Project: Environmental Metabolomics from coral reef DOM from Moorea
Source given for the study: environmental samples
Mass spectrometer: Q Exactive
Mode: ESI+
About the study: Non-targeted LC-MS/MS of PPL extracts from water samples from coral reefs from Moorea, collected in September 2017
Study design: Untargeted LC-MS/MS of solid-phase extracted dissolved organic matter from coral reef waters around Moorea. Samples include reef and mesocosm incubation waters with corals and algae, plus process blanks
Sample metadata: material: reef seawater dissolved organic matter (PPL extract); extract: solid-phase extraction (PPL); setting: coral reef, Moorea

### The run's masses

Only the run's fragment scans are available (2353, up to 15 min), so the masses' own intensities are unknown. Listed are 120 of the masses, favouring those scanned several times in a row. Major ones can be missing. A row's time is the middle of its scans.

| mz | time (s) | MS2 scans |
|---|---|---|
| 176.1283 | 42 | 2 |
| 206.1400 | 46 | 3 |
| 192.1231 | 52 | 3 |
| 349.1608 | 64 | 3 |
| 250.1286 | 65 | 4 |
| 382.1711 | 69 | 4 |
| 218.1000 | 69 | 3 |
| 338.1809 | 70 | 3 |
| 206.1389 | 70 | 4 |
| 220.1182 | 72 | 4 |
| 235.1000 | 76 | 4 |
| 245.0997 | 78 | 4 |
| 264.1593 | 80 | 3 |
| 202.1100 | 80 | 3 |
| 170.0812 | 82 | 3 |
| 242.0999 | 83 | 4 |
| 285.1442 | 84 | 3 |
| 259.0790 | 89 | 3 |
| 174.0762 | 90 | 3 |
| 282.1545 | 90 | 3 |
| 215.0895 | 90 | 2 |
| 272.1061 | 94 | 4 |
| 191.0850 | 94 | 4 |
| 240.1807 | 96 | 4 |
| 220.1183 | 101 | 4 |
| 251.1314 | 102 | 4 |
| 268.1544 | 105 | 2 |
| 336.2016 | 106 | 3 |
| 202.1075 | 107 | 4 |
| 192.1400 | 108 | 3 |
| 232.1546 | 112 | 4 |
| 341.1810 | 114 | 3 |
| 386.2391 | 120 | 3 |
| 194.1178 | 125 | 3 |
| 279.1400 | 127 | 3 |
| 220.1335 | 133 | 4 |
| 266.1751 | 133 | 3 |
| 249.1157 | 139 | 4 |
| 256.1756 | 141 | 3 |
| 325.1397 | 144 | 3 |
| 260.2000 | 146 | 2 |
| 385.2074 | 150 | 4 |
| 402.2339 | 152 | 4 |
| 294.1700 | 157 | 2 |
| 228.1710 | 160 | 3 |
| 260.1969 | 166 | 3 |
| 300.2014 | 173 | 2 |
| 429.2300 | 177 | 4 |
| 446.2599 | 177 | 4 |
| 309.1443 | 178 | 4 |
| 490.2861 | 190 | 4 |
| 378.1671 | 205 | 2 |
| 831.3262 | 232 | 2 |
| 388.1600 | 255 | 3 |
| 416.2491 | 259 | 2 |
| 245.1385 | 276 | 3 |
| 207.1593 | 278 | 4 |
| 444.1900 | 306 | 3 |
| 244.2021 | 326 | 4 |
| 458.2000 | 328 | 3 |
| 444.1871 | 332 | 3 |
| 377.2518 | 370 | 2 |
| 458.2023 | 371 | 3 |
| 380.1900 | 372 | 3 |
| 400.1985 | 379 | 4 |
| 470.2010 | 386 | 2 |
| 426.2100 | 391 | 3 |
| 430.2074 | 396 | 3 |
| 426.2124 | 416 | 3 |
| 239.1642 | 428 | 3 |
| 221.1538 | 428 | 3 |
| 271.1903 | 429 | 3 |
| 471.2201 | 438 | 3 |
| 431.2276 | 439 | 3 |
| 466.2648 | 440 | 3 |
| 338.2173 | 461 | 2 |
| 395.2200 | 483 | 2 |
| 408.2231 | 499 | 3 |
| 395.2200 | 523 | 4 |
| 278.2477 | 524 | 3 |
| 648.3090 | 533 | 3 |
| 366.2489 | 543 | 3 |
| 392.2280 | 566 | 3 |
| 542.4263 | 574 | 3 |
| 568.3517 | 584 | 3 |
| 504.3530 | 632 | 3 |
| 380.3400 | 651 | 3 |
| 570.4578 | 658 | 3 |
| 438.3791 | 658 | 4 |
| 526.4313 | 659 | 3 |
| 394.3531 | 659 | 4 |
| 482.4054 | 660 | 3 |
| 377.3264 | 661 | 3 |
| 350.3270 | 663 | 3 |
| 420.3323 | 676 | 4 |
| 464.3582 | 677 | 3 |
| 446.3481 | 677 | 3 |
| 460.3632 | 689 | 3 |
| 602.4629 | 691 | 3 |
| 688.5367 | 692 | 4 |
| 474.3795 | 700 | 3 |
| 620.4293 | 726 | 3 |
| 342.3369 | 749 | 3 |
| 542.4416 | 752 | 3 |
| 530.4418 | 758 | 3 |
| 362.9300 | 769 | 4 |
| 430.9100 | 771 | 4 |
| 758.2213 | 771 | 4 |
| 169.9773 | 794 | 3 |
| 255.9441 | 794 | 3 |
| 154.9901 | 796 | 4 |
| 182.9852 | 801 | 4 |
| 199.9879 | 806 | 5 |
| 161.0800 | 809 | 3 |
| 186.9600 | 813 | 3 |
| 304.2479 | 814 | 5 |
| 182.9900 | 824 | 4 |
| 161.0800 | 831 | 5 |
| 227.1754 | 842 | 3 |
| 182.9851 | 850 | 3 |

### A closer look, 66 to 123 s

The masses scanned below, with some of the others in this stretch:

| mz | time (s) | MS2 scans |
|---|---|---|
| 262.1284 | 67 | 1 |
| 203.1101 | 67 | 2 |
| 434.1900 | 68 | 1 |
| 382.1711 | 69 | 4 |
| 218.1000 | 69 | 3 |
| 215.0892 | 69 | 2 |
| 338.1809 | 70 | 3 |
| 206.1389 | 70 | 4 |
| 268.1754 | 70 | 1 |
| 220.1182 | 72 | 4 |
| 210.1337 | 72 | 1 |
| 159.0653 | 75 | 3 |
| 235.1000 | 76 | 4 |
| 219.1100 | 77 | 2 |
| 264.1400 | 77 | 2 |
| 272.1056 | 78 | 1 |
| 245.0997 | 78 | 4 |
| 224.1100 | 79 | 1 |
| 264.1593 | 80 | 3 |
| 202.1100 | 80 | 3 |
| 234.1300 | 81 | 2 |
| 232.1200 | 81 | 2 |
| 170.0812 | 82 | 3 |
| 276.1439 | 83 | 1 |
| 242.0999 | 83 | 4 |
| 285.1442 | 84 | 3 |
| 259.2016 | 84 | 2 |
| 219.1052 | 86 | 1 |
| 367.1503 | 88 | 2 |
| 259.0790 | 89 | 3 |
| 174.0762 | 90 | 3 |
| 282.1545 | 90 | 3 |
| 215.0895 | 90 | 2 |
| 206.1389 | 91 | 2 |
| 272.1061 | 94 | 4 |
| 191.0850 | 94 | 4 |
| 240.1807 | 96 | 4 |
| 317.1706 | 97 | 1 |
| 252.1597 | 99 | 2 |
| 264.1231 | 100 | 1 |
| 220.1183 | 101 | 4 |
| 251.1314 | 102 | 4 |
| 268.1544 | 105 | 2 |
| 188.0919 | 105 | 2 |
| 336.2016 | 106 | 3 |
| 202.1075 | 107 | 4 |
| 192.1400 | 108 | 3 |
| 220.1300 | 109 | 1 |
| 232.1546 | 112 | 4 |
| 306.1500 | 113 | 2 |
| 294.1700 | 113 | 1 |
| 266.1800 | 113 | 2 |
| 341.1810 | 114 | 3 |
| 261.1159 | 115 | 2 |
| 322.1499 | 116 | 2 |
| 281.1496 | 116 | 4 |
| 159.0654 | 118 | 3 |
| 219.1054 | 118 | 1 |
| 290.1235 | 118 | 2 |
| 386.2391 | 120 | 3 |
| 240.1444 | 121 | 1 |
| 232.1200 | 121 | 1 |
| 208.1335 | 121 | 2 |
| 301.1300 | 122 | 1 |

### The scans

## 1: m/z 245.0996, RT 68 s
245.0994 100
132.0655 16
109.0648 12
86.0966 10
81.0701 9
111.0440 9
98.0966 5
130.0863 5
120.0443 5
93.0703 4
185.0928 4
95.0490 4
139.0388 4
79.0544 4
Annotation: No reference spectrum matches. Formula: undetermined. Fragments with one fitting formula: 109.0648 C7H9O+, 98.0966 C6H12N+, 95.0490 C6H7O+, 93.0703 C7H9+, 86.0966 C5H12N+, 81.0701 C6H9+, 79.0544 C6H7+. Commonly read as 86.0966 (leucine or isoleucine immonium), though other structures fit.

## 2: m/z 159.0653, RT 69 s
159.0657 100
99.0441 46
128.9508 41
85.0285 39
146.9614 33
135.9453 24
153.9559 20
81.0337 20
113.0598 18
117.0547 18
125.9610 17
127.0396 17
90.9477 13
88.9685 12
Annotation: Ion C7H11O4+, likely [M+H]+ of C7H10O4; structure open. Estimated probability 0.90.
Fragment ions: 159.0657 C7H11O4+ precursor | 127.0396 C6H7O3+ | 117.0547 C5H9O3+ | 113.0598 C6H9O2+ | 99.0441 C5H7O2+ | 85.0285 C4H5O2+ | 81.0337 C5H5O+

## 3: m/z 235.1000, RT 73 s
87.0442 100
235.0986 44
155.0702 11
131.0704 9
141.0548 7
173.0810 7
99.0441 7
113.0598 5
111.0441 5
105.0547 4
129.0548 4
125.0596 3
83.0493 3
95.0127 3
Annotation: Ion C10H19O4S+, likely [M]+ of C10H19O4S; structure open. Estimated probability 0.72.
Fragment ions: 235.0986 C10H19O4S+ precursor | 173.0810 C8H13O4+ | 155.0702 C8H11O3+ | 141.0548 C7H9O3+ | 131.0704 C6H11O3+ | 113.0598 C6H9O2+ | 111.0441 C6H7O2+ | 105.0547 C4H9O3+ | 99.0441 C5H7O2+ | 87.0442 C4H7O2+
Structure candidates for C10H19O4S [M]+, most likely first: C[S+](C)CCCC(=O)OCCCC(=O)O (in silico) (0.15) | none of these (0.85)

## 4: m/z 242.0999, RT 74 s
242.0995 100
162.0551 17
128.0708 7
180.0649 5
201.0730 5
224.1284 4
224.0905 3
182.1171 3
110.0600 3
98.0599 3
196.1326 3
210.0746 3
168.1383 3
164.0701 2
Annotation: Best ion formula, uncertain: C9H17NNaO5+.

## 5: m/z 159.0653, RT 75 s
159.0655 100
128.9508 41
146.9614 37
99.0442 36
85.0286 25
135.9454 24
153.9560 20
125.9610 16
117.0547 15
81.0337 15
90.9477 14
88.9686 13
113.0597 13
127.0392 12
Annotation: Ion formula C7H11O4+; adduct and structure open. May be an in-source fragment.

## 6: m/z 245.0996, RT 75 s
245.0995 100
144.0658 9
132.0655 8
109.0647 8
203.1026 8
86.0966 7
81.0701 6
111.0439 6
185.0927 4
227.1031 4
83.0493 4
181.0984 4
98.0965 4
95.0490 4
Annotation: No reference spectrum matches. Formula: undetermined. Fragments with one fitting formula: 109.0647 C7H9O+, 98.0965 C6H12N+, 95.0490 C6H7O+, 86.0966 C5H12N+, 83.0493 C5H7O+, 81.0701 C6H9+. Commonly read as 86.0966 (leucine or isoleucine immonium), though other structures fit.

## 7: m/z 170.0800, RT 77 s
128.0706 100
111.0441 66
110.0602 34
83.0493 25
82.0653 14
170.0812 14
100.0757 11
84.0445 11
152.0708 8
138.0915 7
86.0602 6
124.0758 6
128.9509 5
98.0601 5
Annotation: Ion C8H12NO3+, likely [M+H]+ of C8H11NO3; structure open. Estimated probability 0.85.
Fragment ions: 170.0812 C8H12NO3+ precursor | 152.0708 C8H10NO2+ | 128.0706 C6H10NO2+ | 124.0758 C7H10NO+ | 111.0441 C6H7O2+ | 110.0602 C6H8NO+ | 100.0757 C5H10NO+ | 98.0601 C5H8NO+ | 86.0602 C4H8NO+ | 84.0445 C4H6NO+ | 83.0493 C5H7O+ | 82.0653 C5H8N+

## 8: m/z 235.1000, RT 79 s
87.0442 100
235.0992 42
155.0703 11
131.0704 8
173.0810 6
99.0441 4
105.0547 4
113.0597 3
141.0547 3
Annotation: Ion C10H19O4S+, likely [M]+ of C10H19O4S; structure open. Estimated probability 0.73.
Fragment ions: 235.0992 C10H19O4S+ precursor | 173.0810 C8H13O4+ | 155.0703 C8H11O3+ | 131.0704 C6H11O3+ | 105.0547 C4H9O3+ | 99.0441 C5H7O2+ | 87.0442 C4H7O2+
Structure candidates for C10H19O4S [M]+, most likely first: C[S+](C)CCCC(=O)OCCCC(=O)O (in silico) (0.15) | none of these (0.85)

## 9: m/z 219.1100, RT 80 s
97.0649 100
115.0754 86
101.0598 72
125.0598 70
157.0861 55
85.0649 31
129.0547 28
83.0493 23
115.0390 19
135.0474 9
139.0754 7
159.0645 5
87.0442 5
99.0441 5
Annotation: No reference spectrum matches. Formula: undetermined. Fragments with one fitting formula: 157.0861 C8H13O3+, 139.0754 C8H11O2+, 125.0598 C7H9O2+, 115.0754 C6H11O2+, 101.0598 C5H9O2+, 99.0441 C5H7O2+, 97.0649 C6H9O+, 87.0442 C4H7O2+, 85.0649 C5H9O+, 83.0493 C5H7O+.

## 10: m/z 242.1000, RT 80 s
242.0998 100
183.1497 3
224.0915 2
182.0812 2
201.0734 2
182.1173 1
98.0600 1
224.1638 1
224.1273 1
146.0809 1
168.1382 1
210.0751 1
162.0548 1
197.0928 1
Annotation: Best ion formula, uncertain: C9H17NNaO5+. This scan alone may not settle the call.

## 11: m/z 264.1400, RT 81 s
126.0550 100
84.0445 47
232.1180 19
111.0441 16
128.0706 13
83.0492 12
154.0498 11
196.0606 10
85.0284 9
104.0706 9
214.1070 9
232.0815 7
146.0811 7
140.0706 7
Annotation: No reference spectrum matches. Formula: undetermined. Fragments with one fitting formula: 84.0445 C4H6NO+, 83.0492 C5H7O+. Commonly read as 84.0445 (glutamate or glutamine fragment), though other structures fit.

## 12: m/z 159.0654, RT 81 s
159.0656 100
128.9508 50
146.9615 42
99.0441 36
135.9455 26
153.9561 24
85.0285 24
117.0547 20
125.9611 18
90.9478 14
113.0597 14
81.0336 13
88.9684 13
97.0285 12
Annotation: Ion C7H11O4+, likely [M+H]+ of C7H10O4; structure open.

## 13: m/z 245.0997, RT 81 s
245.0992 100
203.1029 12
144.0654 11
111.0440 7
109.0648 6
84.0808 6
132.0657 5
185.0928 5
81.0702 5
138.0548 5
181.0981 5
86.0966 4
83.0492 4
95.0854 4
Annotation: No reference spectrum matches. Formula: undetermined. Fragments with one fitting formula: 138.0548 C7H8NO2+, 109.0648 C7H9O+, 95.0854 C7H11+, 86.0966 C5H12N+, 84.0808 C5H10N+, 83.0492 C5H7O+, 81.0702 C6H9+. Commonly read as 86.0966 (leucine or isoleucine immonium), 84.0808 (lysine or pipecolate immonium), though other structures fit.

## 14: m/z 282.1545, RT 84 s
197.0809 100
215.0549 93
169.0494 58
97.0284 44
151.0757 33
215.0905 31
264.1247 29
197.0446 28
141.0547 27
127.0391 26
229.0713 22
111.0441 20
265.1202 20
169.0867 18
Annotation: Best ion formula, uncertain: C11H24NO7+. Estimated probability 0.76.
Fragment ions: 215.0905 C10H15O5+ | 197.0809 C10H13O4+ | 169.0867 C9H13O3+ | 169.0494 C8H9O4+ | 151.0757 C9H11O2+ | 141.0547 C7H9O3+ | 127.0391 C6H7O3+ | 111.0441 C6H7O2+ | 97.0284 C5H5O2+

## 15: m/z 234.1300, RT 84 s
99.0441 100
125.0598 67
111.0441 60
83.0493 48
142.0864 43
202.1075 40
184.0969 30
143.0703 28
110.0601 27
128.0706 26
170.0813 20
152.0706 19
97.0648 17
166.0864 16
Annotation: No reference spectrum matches. Formula: undetermined.

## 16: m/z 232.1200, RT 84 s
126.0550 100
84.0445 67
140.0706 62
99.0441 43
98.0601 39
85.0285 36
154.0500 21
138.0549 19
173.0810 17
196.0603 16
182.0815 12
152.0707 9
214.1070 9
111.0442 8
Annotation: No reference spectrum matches. Formula: undetermined. Fragments with one fitting formula: 173.0810 C8H13O4+, 111.0442 C6H7O2+, 98.0601 C5H8NO+, 85.0285 C4H5O2+, 84.0445 C4H6NO+. Commonly read as 84.0445 (glutamate or glutamine fragment), though other structures fit.

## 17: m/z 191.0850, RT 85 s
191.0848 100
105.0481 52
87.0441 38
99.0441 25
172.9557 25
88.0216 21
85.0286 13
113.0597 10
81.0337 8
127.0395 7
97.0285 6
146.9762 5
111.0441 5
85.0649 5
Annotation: Ion C7H15N2O2S+, likely [M+H]+ of C7H14N2O2S; structure open. Estimated probability 0.79.
Fragment ions: 191.0848 C7H15N2O2S+ precursor | 113.0597 C6H9O2+ | 111.0441 C6H7O2+ | 105.0481 C3H9N2S+ | 99.0441 C5H7O2+ | 97.0285 C5H5O2+ | 88.0216 C3H6NS+ | 87.0441 C4H7O2+ | 85.0649 C5H9O+ | 85.0286 C4H5O2+ | 81.0337 C5H5O+

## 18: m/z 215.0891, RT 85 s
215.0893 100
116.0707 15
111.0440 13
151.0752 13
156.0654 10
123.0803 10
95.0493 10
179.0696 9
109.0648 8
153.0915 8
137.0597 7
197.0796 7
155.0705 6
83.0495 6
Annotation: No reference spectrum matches. Formula: undetermined. Neutral losses: H2O to 197.0796. Fragments with one fitting formula: 156.0654 C7H10NO3+.

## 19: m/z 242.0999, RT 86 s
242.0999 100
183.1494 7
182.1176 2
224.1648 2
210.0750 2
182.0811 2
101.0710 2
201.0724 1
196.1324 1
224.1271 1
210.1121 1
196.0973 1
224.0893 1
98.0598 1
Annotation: Best ion formula, uncertain: C9H17NNaO5+. This scan alone may not settle the call.

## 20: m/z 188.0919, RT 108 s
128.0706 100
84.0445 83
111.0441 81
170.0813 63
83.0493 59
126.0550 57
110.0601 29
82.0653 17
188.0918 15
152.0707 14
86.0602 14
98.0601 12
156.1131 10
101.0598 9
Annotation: Ion formula C8H14NO4+; adduct and structure open. Estimated probability 1.00. Class: Organooxygen compounds. May be an in-source fragment.
Fragment ions: 188.0918 C8H14NO4+ precursor | 170.0813 C8H12NO3+ | 152.0707 C8H10NO2+ | 128.0706 C6H10NO2+ | 126.0550 C6H8NO2+ | 111.0441 C6H7O2+ | 110.0601 C6H8NO+ | 101.0598 C5H9O2+ | 98.0601 C5H8NO+ | 86.0602 C4H8NO+ | 84.0445 C4H6NO+ | 83.0493 C5H7O+ | 82.0653 C5H8N+

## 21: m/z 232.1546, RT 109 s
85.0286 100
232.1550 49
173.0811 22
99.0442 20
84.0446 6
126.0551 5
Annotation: Level 3: CAR 4:0 | C11H21NO4 | [M+H]+.
Fragment ions: 232.1550 C11H22NO4+ precursor | 173.0811 C8H13O4+ | 126.0551 C6H8NO2+ | 99.0442 C5H7O2+ | 85.0286 C4H5O2+ | 84.0446 C4H6NO+

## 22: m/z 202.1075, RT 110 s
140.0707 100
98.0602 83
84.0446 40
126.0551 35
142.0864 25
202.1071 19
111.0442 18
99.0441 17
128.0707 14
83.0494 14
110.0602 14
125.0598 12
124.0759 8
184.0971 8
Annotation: Ion formula C9H16NO4+; adduct and structure open. Estimated probability 1.00.
Fragment ions: 202.1071 C9H16NO4+ precursor | 184.0971 C9H14NO3+ | 142.0864 C7H12NO2+ | 140.0707 C7H10NO2+ | 128.0707 C6H10NO2+ | 126.0551 C6H8NO2+ | 125.0598 C7H9O2+ | 124.0759 C7H10NO+ | 111.0442 C6H7O2+ | 110.0602 C6H8NO+ | 99.0441 C5H7O2+ | 98.0602 C5H8NO+ | 84.0446 C4H6NO+ | 83.0494 C5H7O+

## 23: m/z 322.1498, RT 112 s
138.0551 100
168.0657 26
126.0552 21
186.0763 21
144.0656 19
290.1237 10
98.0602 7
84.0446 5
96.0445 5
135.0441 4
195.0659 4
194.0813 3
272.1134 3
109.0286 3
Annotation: Ion C13H24NO8+, likely [M+H]+ of C13H23NO8; structure open. Estimated probability 0.98. Class: Organooxygen compounds.
Fragment ions: 290.1237 C12H20NO7+ | 186.0763 C8H12NO4+ | 168.0657 C8H10NO3+ | 144.0656 C6H10NO3+ | 138.0551 C7H8NO2+ | 135.0441 C8H7O2+ | 126.0552 C6H8NO2+ | 98.0602 C5H8NO+ | 96.0445 C5H6NO+ | 84.0446 C4H6NO+

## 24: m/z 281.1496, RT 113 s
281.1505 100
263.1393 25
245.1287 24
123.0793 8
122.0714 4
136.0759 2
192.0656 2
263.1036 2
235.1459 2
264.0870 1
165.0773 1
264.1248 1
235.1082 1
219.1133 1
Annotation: Ion formula C14H21N2O4+; adduct and structure open. Estimated probability 1.00.
Fragment ions: 281.1505 C14H21N2O4+ precursor | 263.1393 C14H19N2O3+ | 245.1287 C14H17N2O2+ | 235.1082 C12H15N2O3+ | 219.1133 C12H15N2O2+ | 192.0656 C10H10NO3+ | 136.0759 C8H10NO+

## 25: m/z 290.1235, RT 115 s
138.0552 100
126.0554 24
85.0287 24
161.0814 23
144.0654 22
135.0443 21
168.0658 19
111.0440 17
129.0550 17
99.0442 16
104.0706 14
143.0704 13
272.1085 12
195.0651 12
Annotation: Ion formula C12H20NO7+; adduct and structure open. Estimated probability 1.00.
Fragment ions: 195.0651 C10H11O4+ | 168.0658 C8H10NO3+ | 161.0814 C7H13O4+ | 144.0654 C6H10NO3+ | 143.0704 C7H11O3+ | 138.0552 C7H8NO2+ | 135.0443 C8H7O2+ | 129.0550 C6H9O3+ | 126.0554 C6H8NO2+ | 111.0440 C6H7O2+ | 104.0706 C4H10NO2+ | 99.0442 C5H7O2+ | 85.0287 C4H5O2+

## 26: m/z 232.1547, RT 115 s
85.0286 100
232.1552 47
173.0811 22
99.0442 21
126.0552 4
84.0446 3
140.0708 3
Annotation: Lipid: CAR 4:0 (C11H21NO4, [M+H]+).
Fragment ions: 232.1552 C11H22NO4+ precursor | 173.0811 C8H13O4+ | 99.0442 C5H7O2+ | 85.0286 C4H5O2+

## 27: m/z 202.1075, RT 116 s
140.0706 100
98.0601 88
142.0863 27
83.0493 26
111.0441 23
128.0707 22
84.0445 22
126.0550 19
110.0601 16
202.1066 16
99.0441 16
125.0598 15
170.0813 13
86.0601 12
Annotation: Ion formula C9H16NO4+; adduct and structure open. Estimated probability 1.00.
Fragment ions: 202.1066 C9H16NO4+ precursor | 170.0813 C8H12NO3+ | 142.0863 C7H12NO2+ | 140.0706 C7H10NO2+ | 128.0707 C6H10NO2+ | 126.0550 C6H8NO2+ | 125.0598 C7H9O2+ | 111.0441 C6H7O2+ | 110.0601 C6H8NO+ | 99.0441 C5H7O2+ | 98.0601 C5H8NO+ | 86.0601 C4H8NO+ | 84.0445 C4H6NO+ | 83.0493 C5H7O+

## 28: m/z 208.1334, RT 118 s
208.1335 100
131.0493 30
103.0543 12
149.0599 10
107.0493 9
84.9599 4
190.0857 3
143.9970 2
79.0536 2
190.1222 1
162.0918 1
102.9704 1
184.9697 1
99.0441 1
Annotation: Ion formula C12H18NO2+; adduct and structure open. Estimated probability 1.00.
Fragment ions: 208.1335 C12H18NO2+ precursor | 190.1222 C12H16NO+ | 162.0918 C10H12NO+ | 149.0599 C9H9O2+ | 131.0493 C9H7O+ | 107.0493 C7H7O+ | 103.0543 C8H7+ | 79.0536 C6H7+

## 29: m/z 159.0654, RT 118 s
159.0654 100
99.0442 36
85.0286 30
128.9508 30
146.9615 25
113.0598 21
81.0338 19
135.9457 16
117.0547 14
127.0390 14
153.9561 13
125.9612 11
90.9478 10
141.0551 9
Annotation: Ion formula C7H11O4+; adduct and structure open. May be an in-source fragment. Estimated probability 0.97.
Fragment ions: 159.0654 C7H11O4+ precursor | 141.0551 C7H9O3+ | 127.0390 C6H7O3+ | 117.0547 C5H9O3+ | 113.0598 C6H9O2+ | 99.0442 C5H7O2+ | 85.0286 C4H5O2+ | 81.0338 C5H5O+

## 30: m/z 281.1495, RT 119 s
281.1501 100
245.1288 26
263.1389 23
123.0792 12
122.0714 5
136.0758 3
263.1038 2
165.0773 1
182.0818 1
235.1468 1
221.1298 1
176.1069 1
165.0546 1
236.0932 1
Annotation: Ion formula C14H21N2O4+; adduct and structure open. Estimated probability 1.00.
Fragment ions: 281.1501 C14H21N2O4+ precursor | 263.1389 C14H19N2O3+ | 245.1288 C14H17N2O2+ | 182.0818 C9H12NO3+ | 136.0758 C8H10NO+

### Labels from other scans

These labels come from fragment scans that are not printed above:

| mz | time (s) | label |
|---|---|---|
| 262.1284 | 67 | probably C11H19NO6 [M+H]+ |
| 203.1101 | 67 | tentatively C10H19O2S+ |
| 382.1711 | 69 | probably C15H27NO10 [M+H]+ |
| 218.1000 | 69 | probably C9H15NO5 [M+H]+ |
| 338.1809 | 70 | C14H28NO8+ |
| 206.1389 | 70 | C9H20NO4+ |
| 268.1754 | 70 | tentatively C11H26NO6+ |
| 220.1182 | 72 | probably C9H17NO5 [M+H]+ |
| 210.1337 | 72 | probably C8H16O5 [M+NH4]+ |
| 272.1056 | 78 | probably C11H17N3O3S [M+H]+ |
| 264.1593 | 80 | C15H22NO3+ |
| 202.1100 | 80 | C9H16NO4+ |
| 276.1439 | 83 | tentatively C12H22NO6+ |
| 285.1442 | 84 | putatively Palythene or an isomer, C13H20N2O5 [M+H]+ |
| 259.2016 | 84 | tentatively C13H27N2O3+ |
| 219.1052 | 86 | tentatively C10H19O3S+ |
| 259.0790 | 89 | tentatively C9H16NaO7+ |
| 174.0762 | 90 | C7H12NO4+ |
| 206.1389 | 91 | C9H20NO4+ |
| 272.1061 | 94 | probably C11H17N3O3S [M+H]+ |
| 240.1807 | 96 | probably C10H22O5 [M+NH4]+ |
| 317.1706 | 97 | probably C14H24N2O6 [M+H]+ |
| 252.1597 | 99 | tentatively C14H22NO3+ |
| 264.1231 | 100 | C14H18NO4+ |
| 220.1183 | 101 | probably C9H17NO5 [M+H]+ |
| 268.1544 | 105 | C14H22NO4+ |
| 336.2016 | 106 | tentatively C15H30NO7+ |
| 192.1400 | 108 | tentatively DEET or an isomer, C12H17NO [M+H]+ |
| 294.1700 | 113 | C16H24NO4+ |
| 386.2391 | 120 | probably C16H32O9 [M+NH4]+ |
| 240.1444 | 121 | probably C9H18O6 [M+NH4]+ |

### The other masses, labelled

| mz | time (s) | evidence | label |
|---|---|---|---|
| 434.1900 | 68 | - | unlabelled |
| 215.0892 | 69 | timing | probably [M+Na]+ of the molecule that gives 210.1337 (C8H16O5) |
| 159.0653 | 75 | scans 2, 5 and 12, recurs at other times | probably C7H10O4 [M+H]+ (perhaps background, or a peak's tail) |
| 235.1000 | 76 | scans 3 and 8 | probably C10H19O4S [M]+ |
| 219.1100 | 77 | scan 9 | unlabelled |
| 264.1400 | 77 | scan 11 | unlabelled |
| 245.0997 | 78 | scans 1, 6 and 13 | unlabelled |
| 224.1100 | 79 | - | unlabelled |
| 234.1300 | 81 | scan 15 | unlabelled |
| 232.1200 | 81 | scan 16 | unlabelled |
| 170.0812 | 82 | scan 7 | probably C8H11NO3 [M+H]+ |
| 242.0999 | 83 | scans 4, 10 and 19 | tentatively C9H17NNaO5+ |
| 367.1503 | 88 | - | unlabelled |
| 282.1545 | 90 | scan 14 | tentatively C11H24NO7+ |
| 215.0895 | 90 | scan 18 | unlabelled |
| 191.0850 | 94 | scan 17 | probably C7H14N2O2S [M+H]+ |
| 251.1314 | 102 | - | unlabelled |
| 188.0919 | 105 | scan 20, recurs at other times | C8H14NO4+ (perhaps background, or a peak's tail) |
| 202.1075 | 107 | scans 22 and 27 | C9H16NO4+ |
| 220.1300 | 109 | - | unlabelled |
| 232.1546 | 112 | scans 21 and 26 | CAR 4:0, C11H21NO4 [M+H]+ |
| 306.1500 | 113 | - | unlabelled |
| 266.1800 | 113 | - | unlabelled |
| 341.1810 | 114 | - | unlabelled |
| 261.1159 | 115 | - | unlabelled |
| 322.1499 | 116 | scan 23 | probably C13H23NO8 [M+H]+ |
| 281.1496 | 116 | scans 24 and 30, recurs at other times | C14H21N2O4+ (perhaps background, or a peak's tail) |
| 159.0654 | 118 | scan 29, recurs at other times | C7H11O4+ (perhaps background, or a peak's tail) |
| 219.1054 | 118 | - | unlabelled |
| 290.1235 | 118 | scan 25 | C12H20NO7+ |
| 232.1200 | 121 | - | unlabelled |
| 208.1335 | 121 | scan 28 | C12H18NO2+ |
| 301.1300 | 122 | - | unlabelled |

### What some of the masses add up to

- At 72 s, 2 masses probably come from one molecule, C8H16O5: 210.1337 [M+NH4]+ and 215.0892 [M+Na]+.